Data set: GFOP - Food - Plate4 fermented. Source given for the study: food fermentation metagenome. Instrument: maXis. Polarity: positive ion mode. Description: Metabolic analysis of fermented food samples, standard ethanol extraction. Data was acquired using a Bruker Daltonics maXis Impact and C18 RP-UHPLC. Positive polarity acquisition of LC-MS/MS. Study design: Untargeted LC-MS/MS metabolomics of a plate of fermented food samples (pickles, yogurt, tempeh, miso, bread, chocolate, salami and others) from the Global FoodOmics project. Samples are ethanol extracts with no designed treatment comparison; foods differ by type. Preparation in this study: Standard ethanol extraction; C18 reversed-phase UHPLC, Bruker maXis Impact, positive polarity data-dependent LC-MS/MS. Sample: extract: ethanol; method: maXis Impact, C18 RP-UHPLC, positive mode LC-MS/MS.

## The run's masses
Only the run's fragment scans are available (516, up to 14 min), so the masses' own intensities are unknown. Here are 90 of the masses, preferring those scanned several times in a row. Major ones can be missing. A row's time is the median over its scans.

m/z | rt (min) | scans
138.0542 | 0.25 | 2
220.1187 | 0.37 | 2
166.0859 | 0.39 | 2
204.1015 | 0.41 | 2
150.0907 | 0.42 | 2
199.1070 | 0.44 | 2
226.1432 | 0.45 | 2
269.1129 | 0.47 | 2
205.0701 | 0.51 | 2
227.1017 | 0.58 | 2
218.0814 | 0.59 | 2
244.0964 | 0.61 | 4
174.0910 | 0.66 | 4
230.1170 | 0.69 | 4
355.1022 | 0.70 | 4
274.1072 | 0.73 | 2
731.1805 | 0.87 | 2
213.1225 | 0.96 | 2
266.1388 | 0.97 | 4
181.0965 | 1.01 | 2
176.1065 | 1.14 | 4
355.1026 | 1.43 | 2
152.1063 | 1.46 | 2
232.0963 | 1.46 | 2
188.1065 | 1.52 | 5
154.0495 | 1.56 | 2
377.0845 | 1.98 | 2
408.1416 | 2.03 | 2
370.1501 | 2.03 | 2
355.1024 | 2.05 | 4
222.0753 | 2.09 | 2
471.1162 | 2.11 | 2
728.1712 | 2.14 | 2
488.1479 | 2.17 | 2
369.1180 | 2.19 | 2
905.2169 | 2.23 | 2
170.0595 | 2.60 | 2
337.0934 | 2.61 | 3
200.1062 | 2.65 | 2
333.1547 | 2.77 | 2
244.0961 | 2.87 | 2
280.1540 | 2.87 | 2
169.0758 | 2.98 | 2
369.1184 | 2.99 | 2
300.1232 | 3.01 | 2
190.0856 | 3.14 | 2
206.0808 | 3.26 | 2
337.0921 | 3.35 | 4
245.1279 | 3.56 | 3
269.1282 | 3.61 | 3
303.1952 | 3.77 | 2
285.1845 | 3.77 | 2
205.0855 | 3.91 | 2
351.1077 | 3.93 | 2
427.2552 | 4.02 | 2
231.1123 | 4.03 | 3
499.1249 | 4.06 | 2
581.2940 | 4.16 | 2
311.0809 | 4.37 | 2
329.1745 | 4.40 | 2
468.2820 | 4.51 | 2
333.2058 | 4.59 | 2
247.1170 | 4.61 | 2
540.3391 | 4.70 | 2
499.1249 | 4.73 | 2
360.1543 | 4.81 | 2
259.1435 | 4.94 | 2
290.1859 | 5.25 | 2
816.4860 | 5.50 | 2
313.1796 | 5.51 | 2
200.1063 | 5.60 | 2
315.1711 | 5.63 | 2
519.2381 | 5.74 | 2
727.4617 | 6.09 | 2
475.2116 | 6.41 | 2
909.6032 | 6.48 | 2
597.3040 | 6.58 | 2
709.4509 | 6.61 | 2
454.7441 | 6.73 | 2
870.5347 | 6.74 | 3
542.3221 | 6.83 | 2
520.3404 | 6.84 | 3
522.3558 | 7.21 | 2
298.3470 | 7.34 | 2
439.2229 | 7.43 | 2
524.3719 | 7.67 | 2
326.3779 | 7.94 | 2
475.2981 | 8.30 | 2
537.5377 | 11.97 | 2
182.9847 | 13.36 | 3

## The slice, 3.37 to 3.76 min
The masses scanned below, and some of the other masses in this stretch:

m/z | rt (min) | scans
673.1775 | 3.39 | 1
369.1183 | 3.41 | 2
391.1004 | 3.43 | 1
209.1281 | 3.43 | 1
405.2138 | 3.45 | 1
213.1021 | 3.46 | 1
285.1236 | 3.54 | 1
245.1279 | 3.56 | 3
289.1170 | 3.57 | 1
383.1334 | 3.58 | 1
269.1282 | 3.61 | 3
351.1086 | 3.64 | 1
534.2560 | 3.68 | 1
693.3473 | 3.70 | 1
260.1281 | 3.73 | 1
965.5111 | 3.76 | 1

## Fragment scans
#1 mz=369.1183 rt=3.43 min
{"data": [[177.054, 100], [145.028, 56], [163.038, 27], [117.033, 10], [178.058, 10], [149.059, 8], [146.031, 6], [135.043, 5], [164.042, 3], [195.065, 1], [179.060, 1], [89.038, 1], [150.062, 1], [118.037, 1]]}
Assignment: [M+H]+ of C17H20O9: 3-O-Feruloylquinic acid, COc1cc(C=CC(=O)OC2CC(O)(C(=O)O)CC(O)C2O)ccc1O, or an isomer much like it. (p = 0.97). Class: Organooxygen compounds.
Annotated peaks:
- m/z 117.033 C8H5O+
- m/z 135.043 C8H7O2+
- m/z 145.028 C9H5O2+
- m/z 149.059 C9H9O2+
- m/z 163.038 C9H7O3+
- m/z 177.054 C10H9O3+ loss of C7H12O6
Possible structures for C17H20O9 [M+H]+ (probability):
- 3-O-Feruloylquinic acid, COc1cc(C=CC(=O)OC2CC(O)(C(=O)O)CC(O)C2O)ccc1O 0.35
- COc1ccc(C=CC(=O)OC2CC(O)(C(=O)O)CC(O)C2O)cc1O 0.08
- 4-Feruloylquinic acid, COc1cc(C=CC(=O)OC2C(O)CC(O)(C(=O)O)CC2O)ccc1O 0.04
- none of these 0.53

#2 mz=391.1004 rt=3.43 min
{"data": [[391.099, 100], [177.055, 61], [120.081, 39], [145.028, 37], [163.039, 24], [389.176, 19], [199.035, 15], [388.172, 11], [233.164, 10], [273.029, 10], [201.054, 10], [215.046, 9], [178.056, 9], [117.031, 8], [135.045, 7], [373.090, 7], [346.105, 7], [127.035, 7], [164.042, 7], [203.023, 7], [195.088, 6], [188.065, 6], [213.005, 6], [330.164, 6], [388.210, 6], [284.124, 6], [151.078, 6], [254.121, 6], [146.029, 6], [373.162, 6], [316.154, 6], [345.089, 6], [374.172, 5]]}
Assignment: Comes out with scan 1, and together they fit one molecule, C17H20O9, as [M+H]+ there and [M+Na]+ here. Going by this scan only: Neutral losses: H2O to 373.090. By mass alone: 120.081 C8H10N+.

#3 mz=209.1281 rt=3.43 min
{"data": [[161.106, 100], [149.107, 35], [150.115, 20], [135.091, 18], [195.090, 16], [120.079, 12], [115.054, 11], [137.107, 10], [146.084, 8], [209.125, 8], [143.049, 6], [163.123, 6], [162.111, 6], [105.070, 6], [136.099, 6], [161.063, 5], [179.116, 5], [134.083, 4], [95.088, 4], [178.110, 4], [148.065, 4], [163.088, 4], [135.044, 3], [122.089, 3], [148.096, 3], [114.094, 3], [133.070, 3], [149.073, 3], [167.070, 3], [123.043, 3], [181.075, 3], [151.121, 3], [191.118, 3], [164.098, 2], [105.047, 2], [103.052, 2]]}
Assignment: Ion formula C11H17N2O2+; adduct and structure open. (p = 0.99).
Annotated peaks:
- m/z 105.070 C8H9+ loss of C3H8N2O2
- m/z 115.054 C9H7+
- m/z 135.091 C8H11N2+ loss of C3H6O2
- m/z 137.107 C8H13N2+ loss of C3H4O2
- m/z 149.107 C9H13N2+ loss of C2H4O2
- m/z 150.115 C9H14N2+•
- m/z 161.106 C10H13N2+ loss of CH4O2
- m/z 163.123 C10H15N2+ loss of CH2O2
- m/z 209.125 C11H17N2O2+ precursor

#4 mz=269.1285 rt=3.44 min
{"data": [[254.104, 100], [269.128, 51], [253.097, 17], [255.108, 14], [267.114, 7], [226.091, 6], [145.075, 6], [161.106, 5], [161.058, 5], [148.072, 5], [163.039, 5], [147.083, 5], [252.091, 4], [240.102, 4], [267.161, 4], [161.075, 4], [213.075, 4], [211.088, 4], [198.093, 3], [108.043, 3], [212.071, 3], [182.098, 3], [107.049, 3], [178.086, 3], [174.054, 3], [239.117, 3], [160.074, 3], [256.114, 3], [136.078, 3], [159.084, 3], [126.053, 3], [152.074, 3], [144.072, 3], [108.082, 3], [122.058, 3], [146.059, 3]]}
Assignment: Ion C16H17N2O2+, likely [M+H]+ of C16H16N2O2; structure open. (p = 0.84).
Annotated peaks:
- m/z 145.075 C9H9N2+ loss of C7H8O2
- m/z 161.058 C10H9O2+ loss of C6H8N2
- m/z 161.106 C10H13N2+ loss of C6H4O2
- m/z 240.102 C15H14NO2+ loss of CH3N
- m/z 253.097 C15H13N2O2+ loss of CH4
- m/z 254.104 C15H14N2O2+•
- m/z 269.128 C16H17N2O2+ precursor

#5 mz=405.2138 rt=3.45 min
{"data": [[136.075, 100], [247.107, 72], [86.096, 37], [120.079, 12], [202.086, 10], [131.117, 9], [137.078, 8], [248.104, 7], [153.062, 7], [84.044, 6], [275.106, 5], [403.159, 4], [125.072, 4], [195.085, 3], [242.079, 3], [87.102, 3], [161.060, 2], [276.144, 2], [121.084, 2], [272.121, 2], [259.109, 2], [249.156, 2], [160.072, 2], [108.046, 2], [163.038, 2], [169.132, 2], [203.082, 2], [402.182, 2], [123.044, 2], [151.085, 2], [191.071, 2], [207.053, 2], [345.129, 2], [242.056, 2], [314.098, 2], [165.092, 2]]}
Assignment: Ion C20H29N4O5+, likely [M+H]+ of C20H28N4O5; structure open. (p = 0.95).
Annotated peaks:
- m/z 84.044 C4H6NO+
- m/z 86.096 C5H12N+
- m/z 120.079 C8H10N+
- m/z 131.117 C6H15N2O+
- m/z 136.075 C8H10NO+
- m/z 202.086 C12H12NO2+
- m/z 247.107 C13H15N2O3+ loss of C7H14N2O2
- m/z 248.104 C17H14NO+

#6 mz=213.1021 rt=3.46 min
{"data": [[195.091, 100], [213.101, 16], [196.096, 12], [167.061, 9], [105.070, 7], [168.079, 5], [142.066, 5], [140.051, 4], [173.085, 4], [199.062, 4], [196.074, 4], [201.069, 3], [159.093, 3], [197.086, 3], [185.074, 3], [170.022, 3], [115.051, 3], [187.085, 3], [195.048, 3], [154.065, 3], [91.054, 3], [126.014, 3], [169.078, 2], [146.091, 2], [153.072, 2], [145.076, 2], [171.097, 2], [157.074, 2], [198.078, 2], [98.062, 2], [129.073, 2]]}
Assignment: Ion C13H13N2O+, likely [M+H]+ of C13H12N2O; structure open. (p = 0.94).
Annotated peaks:
- m/z 105.070 C8H9+ loss of C5H4N2O
- m/z 167.061 C11H7N2+ loss of C2H6O
- m/z 168.079 C12H10N+ loss of CH3NO
- m/z 195.091 C13H11N2+ loss of H2O
- m/z 213.101 C13H13N2O+ precursor
Possible structures for C13H12N2O [M+H]+ (probability):
- Cordysinin C, CC(O)c1nccc2c1[nH]c1ccccc12 0.13
- 2-(1H-perimidin-2-yl)ethanol, OCCC1=Nc2cccc3cccc(c23)N1 0.04
- 2-(9H-beta-Carbolin-1-yl)ethanol, OCCc1nccc2c1[nH]c1ccccc12 0.04
- none of these 0.79

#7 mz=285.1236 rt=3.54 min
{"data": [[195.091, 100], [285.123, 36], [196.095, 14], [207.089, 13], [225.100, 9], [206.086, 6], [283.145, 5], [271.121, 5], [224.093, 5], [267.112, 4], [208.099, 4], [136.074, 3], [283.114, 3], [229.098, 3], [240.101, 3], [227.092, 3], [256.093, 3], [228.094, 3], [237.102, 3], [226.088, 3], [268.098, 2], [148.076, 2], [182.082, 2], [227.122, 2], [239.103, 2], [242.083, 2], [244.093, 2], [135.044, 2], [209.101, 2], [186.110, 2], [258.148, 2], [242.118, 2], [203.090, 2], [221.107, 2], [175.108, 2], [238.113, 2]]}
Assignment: Tentative composition C16H17N2O3+. (p = 0.62).
Annotated peaks:
- m/z 195.091 C13H11N2+ loss of C3H6O3
- m/z 207.089 C14H11N2+ loss of C2H6O3
- m/z 225.100 C14H13N2O+ loss of C2H4O2
- m/z 267.112 C16H15N2O2+ loss of H2O
- m/z 285.123 C16H17N2O3+ precursor
Possible structures for C16H16N2O3 [M+H]+ (probability):
- 5-(9H-pyrido[3,4-b]indol-1-yl)pent-4-ene-1,2,3-triol, OCC(O)C(O)C=Cc1nccc2c1[nH]c1ccccc12 0.45
- 4-benzo[g]quinoxalin-3-ylbutane-1,2,3-triol, OCC(O)C(O)Cc1cnc2cc3ccccc3cc2n1 0.05
- none of these 0.50

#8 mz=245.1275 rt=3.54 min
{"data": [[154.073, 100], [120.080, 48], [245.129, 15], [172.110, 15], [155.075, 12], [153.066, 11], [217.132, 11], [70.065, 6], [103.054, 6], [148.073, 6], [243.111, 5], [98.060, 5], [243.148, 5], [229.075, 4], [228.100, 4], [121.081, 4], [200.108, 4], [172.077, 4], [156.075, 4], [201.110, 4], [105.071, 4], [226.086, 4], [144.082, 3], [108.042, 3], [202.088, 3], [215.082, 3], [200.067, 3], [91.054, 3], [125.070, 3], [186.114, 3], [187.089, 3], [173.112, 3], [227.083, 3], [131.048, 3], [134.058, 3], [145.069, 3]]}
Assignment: Ion formula C14H17N2O2+; adduct and structure open. (p = 1.00). Class: Carboxylic acids and derivatives.
Annotated peaks:
- m/z 70.065 C4H8N+ loss of C10H9NO2
- m/z 98.060 C5H8NO+ loss of C9H9NO
- m/z 103.054 C8H7+ loss of C6H10N2O2
- m/z 120.080 C8H10N+ loss of C6H7NO2
- m/z 153.066 C7H9N2O2+ loss of C7H8
- m/z 154.073 C7H10N2O2+•
- m/z 172.110 C12H14N+ loss of C2H3NO2
- m/z 217.132 C13H17N2O+ loss of CO
- m/z 245.129 C14H17N2O2+ precursor

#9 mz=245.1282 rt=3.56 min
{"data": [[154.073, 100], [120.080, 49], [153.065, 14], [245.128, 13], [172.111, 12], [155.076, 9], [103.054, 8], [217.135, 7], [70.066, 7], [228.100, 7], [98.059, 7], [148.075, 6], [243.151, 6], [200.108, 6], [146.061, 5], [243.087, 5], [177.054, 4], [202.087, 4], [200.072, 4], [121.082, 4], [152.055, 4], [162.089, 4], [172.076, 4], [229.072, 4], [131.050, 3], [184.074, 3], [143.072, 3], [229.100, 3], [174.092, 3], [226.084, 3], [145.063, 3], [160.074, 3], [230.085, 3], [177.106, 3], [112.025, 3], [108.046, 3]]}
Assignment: Ion formula C14H17N2O2+; adduct and structure open. (p = 1.00). Class: Carboxylic acids and derivatives.
Annotated peaks:
- m/z 98.059 C5H8NO+ loss of C9H9NO
- m/z 103.054 C8H7+ loss of C6H10N2O2
- m/z 120.080 C8H10N+ loss of C6H7NO2
- m/z 148.075 C9H10NO+ loss of C5H7NO
- m/z 153.065 C7H9N2O2+ loss of C7H8
- m/z 154.073 C7H10N2O2+•
- m/z 172.111 C12H14N+ loss of C2H3NO2
- m/z 202.087 C12H12NO2+ loss of C2H5N
- m/z 228.100 C14H14NO2+ loss of NH3
- m/z 245.128 C14H17N2O2+ precursor

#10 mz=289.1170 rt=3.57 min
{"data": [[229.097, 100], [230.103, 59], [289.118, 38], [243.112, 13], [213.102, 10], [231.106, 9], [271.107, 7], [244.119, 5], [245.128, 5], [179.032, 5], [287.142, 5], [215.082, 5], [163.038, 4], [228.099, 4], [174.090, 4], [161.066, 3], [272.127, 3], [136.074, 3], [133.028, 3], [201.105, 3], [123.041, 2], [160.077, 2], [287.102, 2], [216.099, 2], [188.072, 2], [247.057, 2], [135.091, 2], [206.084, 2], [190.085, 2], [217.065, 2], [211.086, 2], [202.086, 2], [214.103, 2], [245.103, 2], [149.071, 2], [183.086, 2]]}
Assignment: Ion C15H17N2O4+, likely [M+H]+ of C15H16N2O4; structure open. (p = 0.77).
Annotated peaks:
- m/z 179.032 C9H7O4+ loss of C6H10N2
- m/z 213.102 C13H13N2O+ loss of C2H4O3
- m/z 215.082 C12H11N2O2+ loss of C3H6O2
- m/z 229.097 C13H13N2O2+ loss of C2H4O2
- m/z 230.103 C13H14N2O2+•
- m/z 243.112 C14H15N2O2+ loss of CH2O2
- m/z 245.128 C14H17N2O2+ loss of CO2
- m/z 271.107 C15H15N2O3+ loss of H2O
- m/z 289.118 C15H17N2O4+ precursor

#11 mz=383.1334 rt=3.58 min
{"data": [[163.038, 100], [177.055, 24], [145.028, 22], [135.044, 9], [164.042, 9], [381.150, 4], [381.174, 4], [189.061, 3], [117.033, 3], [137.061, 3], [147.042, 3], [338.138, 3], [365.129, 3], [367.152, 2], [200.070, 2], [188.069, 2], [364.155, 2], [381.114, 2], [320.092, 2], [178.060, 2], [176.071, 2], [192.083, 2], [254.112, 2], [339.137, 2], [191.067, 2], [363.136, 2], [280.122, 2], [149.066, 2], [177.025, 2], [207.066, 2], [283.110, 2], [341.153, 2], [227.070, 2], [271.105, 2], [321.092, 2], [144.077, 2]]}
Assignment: Ion C18H23O9+, likely [M+H]+ of C18H22O9; structure open. (p = 0.90).
Annotated peaks:
- m/z 135.044 C8H7O2+
- m/z 145.028 C9H5O2+
- m/z 163.038 C9H7O3+
- m/z 177.055 C10H9O3+
Possible structures for C18H22O9 [M+H]+ (probability):
- Ethyl chlorogenate, CCOC(=O)C1(O)CC(O)C(O)C(OC(=O)C=Cc2ccc(O)c(O)c2)C1 0.44
- Ethyl 4-O-caffeoylquinate, CCOC(=O)C1(O)CC(O)C(OC(=O)C=Cc2ccc(O)c(O)c2)C(O)C1 0.06
- COC(=O)C1(O)CC(O)C(OC(=O)C=Cc2ccc(O)c(OC)c2)C(O)C1 0.03
- none of these 0.47

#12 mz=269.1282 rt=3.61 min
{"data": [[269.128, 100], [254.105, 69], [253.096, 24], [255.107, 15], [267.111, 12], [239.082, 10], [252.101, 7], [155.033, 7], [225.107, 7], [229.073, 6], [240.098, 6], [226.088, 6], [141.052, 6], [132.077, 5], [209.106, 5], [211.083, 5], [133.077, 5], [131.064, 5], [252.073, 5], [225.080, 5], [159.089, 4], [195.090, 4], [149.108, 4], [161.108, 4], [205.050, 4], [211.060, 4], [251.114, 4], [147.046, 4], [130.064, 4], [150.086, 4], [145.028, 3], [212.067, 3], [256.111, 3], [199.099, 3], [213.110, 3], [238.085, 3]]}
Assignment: Ion C16H17N2O2+, likely [M+H]+ of C16H16N2O2; structure open. (p = 0.92).
Annotated peaks:
- m/z 130.064 C9H8N+ loss of C7H9NO2
- m/z 145.028 C9H5O2+ loss of C7H12N2
- m/z 149.108 C9H13N2+ loss of C7H4O2
- m/z 161.108 C10H13N2+ loss of C6H4O2
- m/z 195.090 C13H11N2+ loss of C3H6O2
- m/z 209.106 C14H13N2+ loss of C2H4O2
- m/z 238.085 C15H12NO2+ loss of CH5N
- m/z 239.082 C14H11N2O2+ loss of C2H6
- m/z 252.101 C16H14NO2+ loss of NH3
- m/z 253.096 C15H13N2O2+ loss of CH4
- m/z 254.105 C15H14N2O2+•
- m/z 269.128 C16H17N2O2+ precursor

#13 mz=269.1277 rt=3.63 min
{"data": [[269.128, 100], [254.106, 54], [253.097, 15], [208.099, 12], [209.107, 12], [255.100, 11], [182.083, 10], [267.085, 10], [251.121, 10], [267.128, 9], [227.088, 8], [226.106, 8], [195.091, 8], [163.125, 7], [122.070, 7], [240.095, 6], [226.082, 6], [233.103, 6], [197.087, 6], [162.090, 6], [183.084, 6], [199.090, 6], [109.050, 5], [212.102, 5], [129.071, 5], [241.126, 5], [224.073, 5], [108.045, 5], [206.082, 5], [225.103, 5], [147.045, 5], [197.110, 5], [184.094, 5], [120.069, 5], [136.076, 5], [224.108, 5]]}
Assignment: Ion C16H17N2O2+, likely [M+H]+ of C16H16N2O2; structure open. (p = 0.94).
Annotated peaks:
- m/z 108.045 C6H6NO+ loss of C10H11NO
- m/z 136.076 C8H10NO+ loss of C8H7NO
- m/z 162.090 C10H12NO+ loss of C6H5NO
- m/z 182.083 C12H10N2+•
- m/z 195.091 C13H11N2+ loss of C3H6O2
- m/z 208.099 C14H12N2+•
- m/z 209.107 C14H13N2+ loss of C2H4O2
- m/z 253.097 C15H13N2O2+ loss of CH4
- m/z 254.106 C15H14N2O2+•
- m/z 269.128 C16H17N2O2+ precursor

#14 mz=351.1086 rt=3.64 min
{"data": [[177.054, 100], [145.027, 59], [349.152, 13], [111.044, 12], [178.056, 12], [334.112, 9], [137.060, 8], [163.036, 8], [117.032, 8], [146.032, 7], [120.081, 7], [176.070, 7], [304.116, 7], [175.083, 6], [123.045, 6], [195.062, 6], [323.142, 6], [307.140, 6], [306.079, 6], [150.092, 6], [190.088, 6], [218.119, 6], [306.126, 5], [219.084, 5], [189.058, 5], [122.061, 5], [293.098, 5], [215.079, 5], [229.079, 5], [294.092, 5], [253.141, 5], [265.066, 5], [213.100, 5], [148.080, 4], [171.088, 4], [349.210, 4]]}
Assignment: By mass alone: 137.060 C8H9O2+, 120.081 C8H10N+.

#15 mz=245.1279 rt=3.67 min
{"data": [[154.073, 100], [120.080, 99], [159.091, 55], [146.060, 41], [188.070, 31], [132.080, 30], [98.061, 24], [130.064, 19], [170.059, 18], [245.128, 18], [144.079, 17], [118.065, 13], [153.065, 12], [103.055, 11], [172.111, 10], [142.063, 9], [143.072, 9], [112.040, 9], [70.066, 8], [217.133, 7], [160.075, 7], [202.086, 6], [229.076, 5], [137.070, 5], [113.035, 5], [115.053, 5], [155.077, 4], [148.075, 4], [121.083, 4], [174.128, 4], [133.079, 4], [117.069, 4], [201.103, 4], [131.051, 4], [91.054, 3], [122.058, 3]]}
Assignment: [M+H]+ of C14H16N2O2; probably cyclo(L-Phe-D-Pro), O=C1NC(Cc2ccccc2)C(=O)N2CCCC12 or a near isomer. (p = 0.84). Class: Carboxylic acids and derivatives.
Annotated peaks:
- m/z 70.066 C4H8N+ loss of C10H9NO2
- m/z 98.061 C5H8NO+ loss of C9H9NO
- m/z 103.055 C8H7+ loss of C6H10N2O2
- m/z 112.040 C5H6NO2+ loss of C9H11N
- m/z 113.035 C4H5N2O2+ loss of C10H12
- m/z 117.069 C9H9+ loss of C5H8N2O2
- m/z 118.065 C8H8N+ loss of C6H9NO2
- m/z 120.080 C8H10N+ loss of C6H7NO2
- m/z 130.064 C9H8N+ loss of C5H9NO2
- m/z 132.080 C9H10N+ loss of C5H7NO2
- m/z 137.070 C7H9N2O+ loss of C7H8O
- m/z 144.079 C10H10N+ loss of C4H7NO2
- m/z 146.060 C9H8NO+ loss of C5H9NO
- m/z 148.075 C9H10NO+ loss of C5H7NO
- m/z 153.065 C7H9N2O2+ loss of C7H8
- m/z 154.073 C7H10N2O2+•
- m/z 159.091 C10H11N2+ loss of C4H6O2
- m/z 160.075 C10H10NO+ loss of C4H7NO
- m/z 170.059 C11H8NO+ loss of C3H9NO
- m/z 172.111 C12H14N+ loss of C2H3NO2
- m/z 188.070 C11H10NO2+ loss of C3H7N
- m/z 202.086 C12H12NO2+ loss of C2H5N
- m/z 217.133 C13H17N2O+ loss of CO
- m/z 245.128 C14H17N2O2+ precursor

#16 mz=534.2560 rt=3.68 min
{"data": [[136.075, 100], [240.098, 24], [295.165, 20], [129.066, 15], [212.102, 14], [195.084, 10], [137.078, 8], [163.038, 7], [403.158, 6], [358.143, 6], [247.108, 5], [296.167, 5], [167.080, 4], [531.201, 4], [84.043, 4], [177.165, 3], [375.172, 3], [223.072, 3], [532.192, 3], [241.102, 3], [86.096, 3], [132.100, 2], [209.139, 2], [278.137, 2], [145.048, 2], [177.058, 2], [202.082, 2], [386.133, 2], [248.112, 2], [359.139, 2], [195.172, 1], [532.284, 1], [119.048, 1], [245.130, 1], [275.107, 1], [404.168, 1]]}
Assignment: Ion C25H36N5O8+, likely [M+H]+ of C25H35N5O8; structure open. (p = 0.94). Class: Polypeptides.
Annotated peaks:
- m/z 129.066 C5H9N2O2+
- m/z 136.075 C8H10NO+
- m/z 163.038 C9H7O3+
- m/z 212.102 C9H14N3O3+
- m/z 240.098 C10H14N3O4+
- m/z 247.108 C13H15N2O3+
- m/z 295.165 C15H23N2O4+
- m/z 358.143 C23H20NO3+
- m/z 403.158 C19H23N4O6+ loss of C6H13NO2
Possible structures for C25H35N5O8 [M+H]+ (probability):
- CC(C)CC(NC(=O)C(Cc1ccc(O)cc1)NC(=O)C(CCC(N)=O)NC(=O)C1CCC(=O)N1)C(=O)O (in silico) 0.08
- CCC(C)C(NC(=O)C(Cc1ccc(O)cc1)NC(=O)C(CCC(N)=O)NC(=O)C1CCC(=O)N1)C(=O)O (in silico) 0.04
- none of these 0.88

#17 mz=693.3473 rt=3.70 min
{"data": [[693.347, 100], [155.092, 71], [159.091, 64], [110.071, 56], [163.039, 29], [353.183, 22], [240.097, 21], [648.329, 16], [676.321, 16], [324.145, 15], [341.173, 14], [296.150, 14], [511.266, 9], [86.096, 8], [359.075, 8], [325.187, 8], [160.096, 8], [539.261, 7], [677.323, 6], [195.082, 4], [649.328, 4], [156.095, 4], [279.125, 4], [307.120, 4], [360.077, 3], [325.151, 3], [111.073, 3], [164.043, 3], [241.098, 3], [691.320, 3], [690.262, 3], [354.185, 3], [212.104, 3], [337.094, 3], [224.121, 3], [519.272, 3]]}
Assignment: Ion C33H45N10O7+, likely [M+H]+ of C33H44N10O7; structure open. (p = 0.97). Class: Polypeptides.
Annotated peaks:
- m/z 86.096 C5H12N+
- m/z 110.071 C5H8N3+
- m/z 155.092 C6H11N4O+
- m/z 159.091 C10H11N2+
- m/z 163.039 C9H7O3+
- m/z 676.321 C33H42N9O7+ loss of NH3
- m/z 693.347 C33H45N10O7+ precursor

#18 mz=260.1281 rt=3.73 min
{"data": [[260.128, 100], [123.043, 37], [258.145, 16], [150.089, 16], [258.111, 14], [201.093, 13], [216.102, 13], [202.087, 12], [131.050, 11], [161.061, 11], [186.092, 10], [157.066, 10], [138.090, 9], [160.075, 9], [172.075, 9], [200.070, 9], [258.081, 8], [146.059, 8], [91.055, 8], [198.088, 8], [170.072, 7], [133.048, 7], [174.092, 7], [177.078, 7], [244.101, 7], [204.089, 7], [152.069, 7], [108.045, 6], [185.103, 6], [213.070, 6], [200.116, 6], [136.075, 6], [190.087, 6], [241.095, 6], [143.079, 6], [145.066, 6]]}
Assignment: Ion C15H18NO3+, likely [M+H]+ of C15H17NO3; structure open.

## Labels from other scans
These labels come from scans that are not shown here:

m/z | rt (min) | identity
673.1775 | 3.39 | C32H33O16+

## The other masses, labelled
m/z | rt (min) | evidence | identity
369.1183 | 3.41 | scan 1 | 3-O-Feruloylquinic acid or an isomer, C17H20O9 [M+H]+
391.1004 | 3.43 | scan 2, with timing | probably [M+Na]+ of the molecule that gives 369.1183 (3-O-Feruloylquinic acid or an isomer)
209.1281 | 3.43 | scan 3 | C11H17N2O2+
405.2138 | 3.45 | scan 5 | probably C20H28N4O5 [M+H]+
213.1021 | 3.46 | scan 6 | probably C13H12N2O [M+H]+
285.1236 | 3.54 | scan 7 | tentatively C16H17N2O3+
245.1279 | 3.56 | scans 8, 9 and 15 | likely cyclo(L-Phe-D-Pro) or an isomer, C14H16N2O2 [M+H]+
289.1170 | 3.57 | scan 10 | probably C15H16N2O4 [M+H]+
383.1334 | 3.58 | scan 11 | probably C18H22O9 [M+H]+
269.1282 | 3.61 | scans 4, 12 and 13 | probably C16H16N2O2 [M+H]+
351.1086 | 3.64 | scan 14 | unknown
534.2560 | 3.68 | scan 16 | probably C25H35N5O8 [M+H]+
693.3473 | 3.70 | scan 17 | probably C33H44N10O7 [M+H]+
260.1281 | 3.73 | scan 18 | probably C15H17NO3 [M+H]+
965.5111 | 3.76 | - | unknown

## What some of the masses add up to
- At 3.41 min, 2 masses probably come from one molecule, 3-O-Feruloylquinic acid or an isomer (C17H20O9): 369.1183 [M+H]+ and 391.1004 [M+Na]+.